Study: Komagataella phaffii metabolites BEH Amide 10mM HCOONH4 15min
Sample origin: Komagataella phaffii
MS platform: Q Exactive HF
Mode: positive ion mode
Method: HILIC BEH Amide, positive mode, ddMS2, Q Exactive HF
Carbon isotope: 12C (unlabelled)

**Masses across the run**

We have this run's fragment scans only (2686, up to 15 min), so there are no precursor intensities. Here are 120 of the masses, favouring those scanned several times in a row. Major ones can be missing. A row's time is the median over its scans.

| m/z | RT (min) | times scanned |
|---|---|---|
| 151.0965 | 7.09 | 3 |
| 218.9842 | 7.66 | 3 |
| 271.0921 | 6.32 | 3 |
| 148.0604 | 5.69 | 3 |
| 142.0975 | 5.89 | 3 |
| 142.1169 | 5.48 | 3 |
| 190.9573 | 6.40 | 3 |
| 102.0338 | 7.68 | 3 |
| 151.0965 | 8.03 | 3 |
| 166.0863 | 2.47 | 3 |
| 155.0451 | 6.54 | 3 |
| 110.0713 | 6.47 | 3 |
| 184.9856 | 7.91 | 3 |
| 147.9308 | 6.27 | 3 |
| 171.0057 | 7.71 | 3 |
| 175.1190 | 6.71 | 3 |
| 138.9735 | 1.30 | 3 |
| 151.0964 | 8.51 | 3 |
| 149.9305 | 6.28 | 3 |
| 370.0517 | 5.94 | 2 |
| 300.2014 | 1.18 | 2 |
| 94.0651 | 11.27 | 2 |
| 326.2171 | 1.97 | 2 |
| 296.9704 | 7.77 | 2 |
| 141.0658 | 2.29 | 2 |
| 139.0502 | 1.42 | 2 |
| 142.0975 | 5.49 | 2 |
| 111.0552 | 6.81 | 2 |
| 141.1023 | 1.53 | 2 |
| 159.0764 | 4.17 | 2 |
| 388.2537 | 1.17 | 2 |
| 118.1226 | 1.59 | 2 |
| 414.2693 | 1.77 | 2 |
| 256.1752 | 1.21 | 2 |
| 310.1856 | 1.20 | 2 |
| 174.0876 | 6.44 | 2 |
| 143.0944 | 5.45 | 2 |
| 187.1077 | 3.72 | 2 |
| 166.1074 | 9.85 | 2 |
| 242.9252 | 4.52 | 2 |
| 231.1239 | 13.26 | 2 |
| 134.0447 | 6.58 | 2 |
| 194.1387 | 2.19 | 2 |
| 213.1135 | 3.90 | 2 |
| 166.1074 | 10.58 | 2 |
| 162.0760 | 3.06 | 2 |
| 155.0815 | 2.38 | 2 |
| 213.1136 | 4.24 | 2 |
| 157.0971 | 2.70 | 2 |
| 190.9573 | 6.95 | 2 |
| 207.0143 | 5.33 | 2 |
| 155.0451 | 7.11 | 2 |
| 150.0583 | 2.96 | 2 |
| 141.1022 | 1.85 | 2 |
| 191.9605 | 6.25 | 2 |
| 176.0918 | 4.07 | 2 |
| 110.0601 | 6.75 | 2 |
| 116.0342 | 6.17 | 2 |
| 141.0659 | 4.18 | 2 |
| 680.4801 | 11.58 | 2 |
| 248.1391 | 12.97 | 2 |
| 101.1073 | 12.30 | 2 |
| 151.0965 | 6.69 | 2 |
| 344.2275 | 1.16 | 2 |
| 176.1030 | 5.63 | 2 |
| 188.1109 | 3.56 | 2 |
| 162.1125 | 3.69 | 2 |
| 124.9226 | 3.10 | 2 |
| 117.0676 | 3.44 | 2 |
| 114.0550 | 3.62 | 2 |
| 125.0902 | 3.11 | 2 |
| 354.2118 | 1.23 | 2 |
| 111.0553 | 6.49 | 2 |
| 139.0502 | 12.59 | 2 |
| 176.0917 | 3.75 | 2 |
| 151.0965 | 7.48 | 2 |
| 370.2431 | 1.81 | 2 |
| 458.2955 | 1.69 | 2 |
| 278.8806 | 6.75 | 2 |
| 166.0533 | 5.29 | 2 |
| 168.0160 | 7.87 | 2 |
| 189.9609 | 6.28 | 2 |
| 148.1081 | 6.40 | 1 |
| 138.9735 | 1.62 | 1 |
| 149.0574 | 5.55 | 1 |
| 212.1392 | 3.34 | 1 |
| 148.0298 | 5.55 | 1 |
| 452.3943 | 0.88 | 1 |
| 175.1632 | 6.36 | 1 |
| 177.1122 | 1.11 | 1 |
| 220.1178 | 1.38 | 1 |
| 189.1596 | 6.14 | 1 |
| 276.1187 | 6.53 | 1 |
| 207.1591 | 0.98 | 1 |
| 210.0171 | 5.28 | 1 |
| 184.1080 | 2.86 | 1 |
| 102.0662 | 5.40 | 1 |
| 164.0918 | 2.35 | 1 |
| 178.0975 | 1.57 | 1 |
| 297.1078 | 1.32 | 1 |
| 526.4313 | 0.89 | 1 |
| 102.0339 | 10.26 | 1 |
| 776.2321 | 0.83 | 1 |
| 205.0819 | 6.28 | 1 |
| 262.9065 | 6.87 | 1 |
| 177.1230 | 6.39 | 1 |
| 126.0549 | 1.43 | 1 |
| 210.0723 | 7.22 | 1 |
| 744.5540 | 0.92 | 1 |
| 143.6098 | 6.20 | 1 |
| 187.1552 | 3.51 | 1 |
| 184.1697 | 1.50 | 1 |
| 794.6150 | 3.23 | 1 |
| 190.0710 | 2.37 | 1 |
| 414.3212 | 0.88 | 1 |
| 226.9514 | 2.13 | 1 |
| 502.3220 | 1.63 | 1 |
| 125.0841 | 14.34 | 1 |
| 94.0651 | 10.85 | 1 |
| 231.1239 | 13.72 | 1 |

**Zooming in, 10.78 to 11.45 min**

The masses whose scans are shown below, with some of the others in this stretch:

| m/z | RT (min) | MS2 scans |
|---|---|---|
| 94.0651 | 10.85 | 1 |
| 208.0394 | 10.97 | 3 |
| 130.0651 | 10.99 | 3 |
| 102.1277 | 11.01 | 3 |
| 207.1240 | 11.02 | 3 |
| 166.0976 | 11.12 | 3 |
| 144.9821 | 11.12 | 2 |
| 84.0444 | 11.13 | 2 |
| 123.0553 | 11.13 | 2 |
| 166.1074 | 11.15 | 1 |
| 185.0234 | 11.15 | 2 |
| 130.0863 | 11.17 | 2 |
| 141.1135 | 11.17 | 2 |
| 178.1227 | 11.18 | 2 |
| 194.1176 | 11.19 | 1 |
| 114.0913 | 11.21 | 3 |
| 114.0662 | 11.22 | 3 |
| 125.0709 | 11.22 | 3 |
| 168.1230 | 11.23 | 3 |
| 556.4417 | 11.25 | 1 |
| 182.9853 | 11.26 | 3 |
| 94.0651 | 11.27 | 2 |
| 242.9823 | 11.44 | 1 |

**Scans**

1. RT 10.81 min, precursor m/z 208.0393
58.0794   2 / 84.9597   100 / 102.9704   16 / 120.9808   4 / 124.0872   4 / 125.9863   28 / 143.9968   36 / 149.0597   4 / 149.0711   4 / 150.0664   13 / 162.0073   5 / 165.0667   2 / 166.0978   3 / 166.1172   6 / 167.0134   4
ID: Likely calcium adduct ion: CaC7H10N3O2+.

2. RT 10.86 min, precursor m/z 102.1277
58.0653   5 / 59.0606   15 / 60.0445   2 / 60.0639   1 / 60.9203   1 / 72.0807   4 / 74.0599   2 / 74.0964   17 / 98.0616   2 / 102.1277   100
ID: C6H16N+; most likely C6H15N as [M+H]+. No structure assigned. Class: Organonitrogen compounds.
Ranked candidates for C6H15N [M+H]+: Triethylamine, CCN(CC)CC 0.35; N,N-dimethylbutylamine, CCCCN(C)C 0.04; hexylamine, CCCCCCN 0.03; other 0.58

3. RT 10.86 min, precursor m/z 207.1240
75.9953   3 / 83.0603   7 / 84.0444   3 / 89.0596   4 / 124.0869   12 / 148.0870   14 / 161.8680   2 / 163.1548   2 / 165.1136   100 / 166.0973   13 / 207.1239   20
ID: Peaks explained: 166.0973 C8H12N3O+, 165.1136 C8H13N4+, 148.0870 C8H10N3+. C10H15N4O+; most likely C10H14N4O as [M+H]+. No structure assigned.

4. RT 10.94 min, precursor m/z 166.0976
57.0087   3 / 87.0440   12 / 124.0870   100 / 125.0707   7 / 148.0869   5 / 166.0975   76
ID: Peaks explained: 148.0869 C8H10N3+, 125.0707 C6H9N2O+, 124.0870 C6H10N3+. C8H12N3O+; most likely C8H11N3O as [M+H]+. No structure assigned.
Ranked candidates for C8H11N3O [M+H]+: CC(=O)Nc1ccc(C)c(N)n1 (in silico) 0.07; CC(=O)Nc1cc(C)cc(N)n1 (in silico) 0.03; other 0.90

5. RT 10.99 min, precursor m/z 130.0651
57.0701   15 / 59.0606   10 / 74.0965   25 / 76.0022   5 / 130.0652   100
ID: Ion formula probably C9H8N+.

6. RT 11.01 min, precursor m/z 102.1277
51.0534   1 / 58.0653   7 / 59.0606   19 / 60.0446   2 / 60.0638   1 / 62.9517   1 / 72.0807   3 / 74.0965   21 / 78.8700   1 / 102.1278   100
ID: Fragment formulas: 74.0965 C4H12N+, 58.0653 C3H8N+. C6H16N+; most likely C6H15N as [M+H]+. No structure assigned. Class: Organonitrogen compounds.
Ranked candidates for C6H15N [M+H]+: Triethylamine, CCN(CC)CC 0.47; other 0.53

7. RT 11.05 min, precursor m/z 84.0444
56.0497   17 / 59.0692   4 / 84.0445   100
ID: Ion formula C4H6NO+; adduct and structure open. Possibly formed in the source.

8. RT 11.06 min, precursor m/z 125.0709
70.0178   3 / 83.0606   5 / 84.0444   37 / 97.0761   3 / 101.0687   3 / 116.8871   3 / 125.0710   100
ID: Ion formula C6H9N2O+; adduct and structure open.

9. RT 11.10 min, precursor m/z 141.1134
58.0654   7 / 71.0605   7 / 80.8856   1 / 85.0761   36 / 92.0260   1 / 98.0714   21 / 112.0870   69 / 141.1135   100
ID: Putatively Methenamine (C6H12N4, [M+H]+): C1N2CN3CN1CN(C2)C3. Class: Triazinanes.

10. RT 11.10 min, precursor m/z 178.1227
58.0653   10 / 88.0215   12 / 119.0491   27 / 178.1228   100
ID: Ion formula C11H16NO+; adduct and structure open.
Ranked candidates for C11H16NO [M]+: trimethyl(phenacyl)azanium, C[N+](C)(C)CC(=O)c1ccccc1 0.25; (2-formylphenyl)methyl-trimethylazanium, C[N+](C)(C)Cc1ccccc1C=O 0.11; trimethyl-(4-methylbenzoyl)azanium, Cc1ccc(C(=O)[N+](C)(C)C)cc1 0.05; other 0.59

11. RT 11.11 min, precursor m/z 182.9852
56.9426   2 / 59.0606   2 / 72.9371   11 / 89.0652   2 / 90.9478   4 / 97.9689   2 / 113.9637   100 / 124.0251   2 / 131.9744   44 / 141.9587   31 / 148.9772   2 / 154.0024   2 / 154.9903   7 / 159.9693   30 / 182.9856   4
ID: Likely inorganic or metal-containing ion.

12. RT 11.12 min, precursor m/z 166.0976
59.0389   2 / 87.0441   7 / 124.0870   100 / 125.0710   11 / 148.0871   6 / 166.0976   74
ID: C8H12N3O+; most likely C8H11N3O as [M+H]+. No structure assigned.

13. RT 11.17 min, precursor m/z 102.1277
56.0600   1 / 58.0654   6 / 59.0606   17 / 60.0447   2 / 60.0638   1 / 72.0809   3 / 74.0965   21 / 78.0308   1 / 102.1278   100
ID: C6H16N+; most likely C6H15N as [M+H]+. No structure assigned. Class: Organonitrogen compounds.
Ranked candidates for C6H15N [M+H]+: Triethylamine, CCN(CC)CC 0.47; other 0.53

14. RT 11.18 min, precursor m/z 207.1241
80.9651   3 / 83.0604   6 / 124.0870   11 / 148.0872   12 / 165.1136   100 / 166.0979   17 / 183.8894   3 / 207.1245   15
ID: Losses from the precursor: C2H2O to 165.1136. Assigned ions: 166.0979 C8H12N3O+, 165.1136 C8H13N4+, 148.0872 C8H10N3+, 124.0870 C6H10N3+, 83.0604 C4H7N2+. C10H15N4O+; most likely C10H14N4O as [M+H]+. No structure assigned.

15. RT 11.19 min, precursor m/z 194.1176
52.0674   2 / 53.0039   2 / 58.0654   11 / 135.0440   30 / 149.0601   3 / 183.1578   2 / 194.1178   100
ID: Assigned ions: 149.0601 C9H9O2+, 135.0440 C8H7O2+, 58.0654 C3H8N+. C11H16NO2+; most likely C11H15NO2 as [M+H]+. No structure assigned.
Ranked candidates for C11H15NO2 [M+H]+: 1,3-Benzodioxolylbutanamine, CCC(N)Cc1ccc2c(c1)OCO2 0.12; other 0.88

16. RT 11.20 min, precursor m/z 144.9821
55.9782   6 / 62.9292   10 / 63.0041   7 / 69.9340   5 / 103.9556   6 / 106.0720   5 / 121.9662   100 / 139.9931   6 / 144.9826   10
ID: Likely inorganic or metal-containing ion.

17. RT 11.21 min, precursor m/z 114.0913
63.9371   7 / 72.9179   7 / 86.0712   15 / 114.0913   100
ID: Ion formula probably C6H12NO+.

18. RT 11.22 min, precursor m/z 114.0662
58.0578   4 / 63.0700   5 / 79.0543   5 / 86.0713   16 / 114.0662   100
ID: C4H8N3O+; most likely C4H7N3O as [M+H]+. No structure assigned.
Ranked candidates for C4H7N3O [M+H]+: Creatinine, CN1CC(=O)NC1=N 0.30; other 0.70

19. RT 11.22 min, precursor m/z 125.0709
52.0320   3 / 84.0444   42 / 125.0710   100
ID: Ion formula C6H9N2O+; adduct and structure open.

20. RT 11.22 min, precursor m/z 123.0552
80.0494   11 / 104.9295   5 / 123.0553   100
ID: Losses from the precursor: HNCO to 80.0494. C6H7N2O+; most likely C6H6N2O as [M+H]+. No structure assigned. This scan alone may not settle the call.

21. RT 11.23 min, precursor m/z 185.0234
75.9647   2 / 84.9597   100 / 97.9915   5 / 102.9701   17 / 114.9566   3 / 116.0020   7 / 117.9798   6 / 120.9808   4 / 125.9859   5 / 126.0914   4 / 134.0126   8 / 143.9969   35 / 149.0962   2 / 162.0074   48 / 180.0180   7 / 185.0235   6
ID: Likely calcium adduct ion: CaC5H9N2O3+.

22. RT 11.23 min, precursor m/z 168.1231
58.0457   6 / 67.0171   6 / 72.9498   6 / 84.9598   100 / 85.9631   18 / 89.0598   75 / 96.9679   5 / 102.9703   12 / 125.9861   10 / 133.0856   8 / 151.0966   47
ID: Losses from the precursor: NH3 to 151.0966. Ion formula C6H18NO4+; adduct and structure open. Some main peaks are unassigned, so the spectrum may be mixed.

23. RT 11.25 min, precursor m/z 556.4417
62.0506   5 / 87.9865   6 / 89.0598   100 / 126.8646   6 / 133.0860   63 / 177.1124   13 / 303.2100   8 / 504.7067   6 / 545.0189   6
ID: [M+NH4]+ of C28H58O9; a weak lead is Octaethylene glycol monododecyl ether, CCCCCCCCCCCCOCCOCCOCCOCCOCCOCCOCCOCCO or something close to it. Class: Organooxygen compounds.
Ranked candidates for C28H58O9 [M+NH4]+: Octaethylene glycol monododecyl ether, CCCCCCCCCCCCOCCOCCOCCOCCOCCOCCOCCOCCO 0.40; other 0.60

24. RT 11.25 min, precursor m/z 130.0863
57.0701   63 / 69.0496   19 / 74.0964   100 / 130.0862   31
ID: C6H12NO2+; most likely C6H11NO2 as [M+H]+. No structure assigned.

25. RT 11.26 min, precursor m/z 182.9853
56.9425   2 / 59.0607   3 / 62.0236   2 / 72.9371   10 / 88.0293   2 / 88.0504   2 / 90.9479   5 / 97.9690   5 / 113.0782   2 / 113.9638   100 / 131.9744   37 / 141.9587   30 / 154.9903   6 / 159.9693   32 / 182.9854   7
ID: Likely inorganic or metal-containing ion.

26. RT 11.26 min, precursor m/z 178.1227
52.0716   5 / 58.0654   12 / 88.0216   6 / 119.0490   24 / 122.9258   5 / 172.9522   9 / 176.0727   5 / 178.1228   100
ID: Losses from the precursor: C3H9N to 119.0490. C11H16NO+; most likely C11H15NO as [M+H]+. No structure assigned. This scan alone may not settle the call.

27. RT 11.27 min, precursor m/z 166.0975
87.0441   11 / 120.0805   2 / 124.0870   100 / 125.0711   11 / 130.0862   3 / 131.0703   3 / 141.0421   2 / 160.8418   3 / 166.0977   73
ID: Losses from the precursor: C2H2O to 124.0870. C8H12N3O+; most likely C8H11N3O as [M+H]+. No structure assigned.

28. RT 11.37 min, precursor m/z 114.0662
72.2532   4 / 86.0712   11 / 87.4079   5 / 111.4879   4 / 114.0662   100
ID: Losses from the precursor: CO to 86.0712. Ion formula C4H8N3O+; adduct and structure open. This scan alone may not settle the call.

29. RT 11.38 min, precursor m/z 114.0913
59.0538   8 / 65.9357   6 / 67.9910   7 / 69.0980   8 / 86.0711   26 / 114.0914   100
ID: Ion formula probably C6H12NO+.

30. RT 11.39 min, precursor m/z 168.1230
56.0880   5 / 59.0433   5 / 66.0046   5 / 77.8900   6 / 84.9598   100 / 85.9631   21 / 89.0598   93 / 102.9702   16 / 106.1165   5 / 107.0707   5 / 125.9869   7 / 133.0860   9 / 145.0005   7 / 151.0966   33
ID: Losses from the precursor: NH3 to 151.0966. Ion formula C6H18NO4+; adduct and structure open. Some main peaks are unassigned, so the spectrum may be mixed.

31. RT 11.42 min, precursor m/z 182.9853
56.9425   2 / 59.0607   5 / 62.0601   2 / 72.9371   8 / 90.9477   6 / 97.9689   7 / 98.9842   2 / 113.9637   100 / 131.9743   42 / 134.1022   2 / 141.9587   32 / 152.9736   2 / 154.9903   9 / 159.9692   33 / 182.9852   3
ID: Likely inorganic or metal-containing ion.

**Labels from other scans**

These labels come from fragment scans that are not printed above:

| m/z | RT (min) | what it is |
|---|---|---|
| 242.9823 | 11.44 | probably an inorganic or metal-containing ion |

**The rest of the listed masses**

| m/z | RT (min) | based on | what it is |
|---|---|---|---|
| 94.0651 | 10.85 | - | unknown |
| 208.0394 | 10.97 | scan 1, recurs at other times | probably a calcium adduct ion (perhaps background, or a peak's tail) |
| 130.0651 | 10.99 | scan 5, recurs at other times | tentatively C9H8N+ (perhaps background, or a peak's tail) |
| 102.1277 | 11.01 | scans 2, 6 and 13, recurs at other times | probably C6H15N [M+H]+ (perhaps background, or a peak's tail) |
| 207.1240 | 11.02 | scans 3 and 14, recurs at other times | probably C10H14N4O [M+H]+ (perhaps background, or a peak's tail) |
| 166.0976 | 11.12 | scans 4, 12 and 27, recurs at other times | probably C8H11N3O [M+H]+ (perhaps background, or a peak's tail) |
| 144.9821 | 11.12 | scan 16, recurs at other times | probably an inorganic or metal-containing ion (perhaps background, or a peak's tail) |
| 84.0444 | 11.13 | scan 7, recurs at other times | probably C4H6NO+ (perhaps background, or a peak's tail) |
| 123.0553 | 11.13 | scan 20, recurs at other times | probably C6H6N2O [M+H]+ (perhaps background, or a peak's tail) |
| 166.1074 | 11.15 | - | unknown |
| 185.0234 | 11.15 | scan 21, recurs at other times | probably a calcium adduct ion (perhaps background, or a peak's tail) |
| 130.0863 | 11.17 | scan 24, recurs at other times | probably C6H11NO2 [M+H]+ (perhaps background, or a peak's tail) |
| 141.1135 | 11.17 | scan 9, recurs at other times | putatively Methenamine, C6H12N4 [M+H]+, usually a lab contaminant (perhaps background, or a peak's tail) |
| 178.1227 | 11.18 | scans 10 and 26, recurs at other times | probably C11H15NO [M+H]+ (perhaps background, or a peak's tail) |
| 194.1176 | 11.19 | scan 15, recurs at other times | probably C11H15NO2 [M+H]+ (perhaps background, or a peak's tail) |
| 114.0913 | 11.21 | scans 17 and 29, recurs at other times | tentatively C6H12NO+ (perhaps background, or a peak's tail) |
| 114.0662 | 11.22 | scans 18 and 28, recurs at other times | probably C4H7N3O [M+H]+ (perhaps background, or a peak's tail) |
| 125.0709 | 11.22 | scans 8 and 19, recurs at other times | C6H9N2O+ (perhaps background, or a peak's tail) |
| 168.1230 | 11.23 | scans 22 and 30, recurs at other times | probably C6H18NO4+ (the spectrum may be mixed) (perhaps background, or a peak's tail) |
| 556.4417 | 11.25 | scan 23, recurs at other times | tentatively Octaethylene glycol monododecyl ether or an isomer, C28H58O9 [M+NH4]+, usually a lab contaminant (perhaps background, or a peak's tail) |
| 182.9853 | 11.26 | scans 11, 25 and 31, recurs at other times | probably an inorganic or metal-containing ion (perhaps background, or a peak's tail) |
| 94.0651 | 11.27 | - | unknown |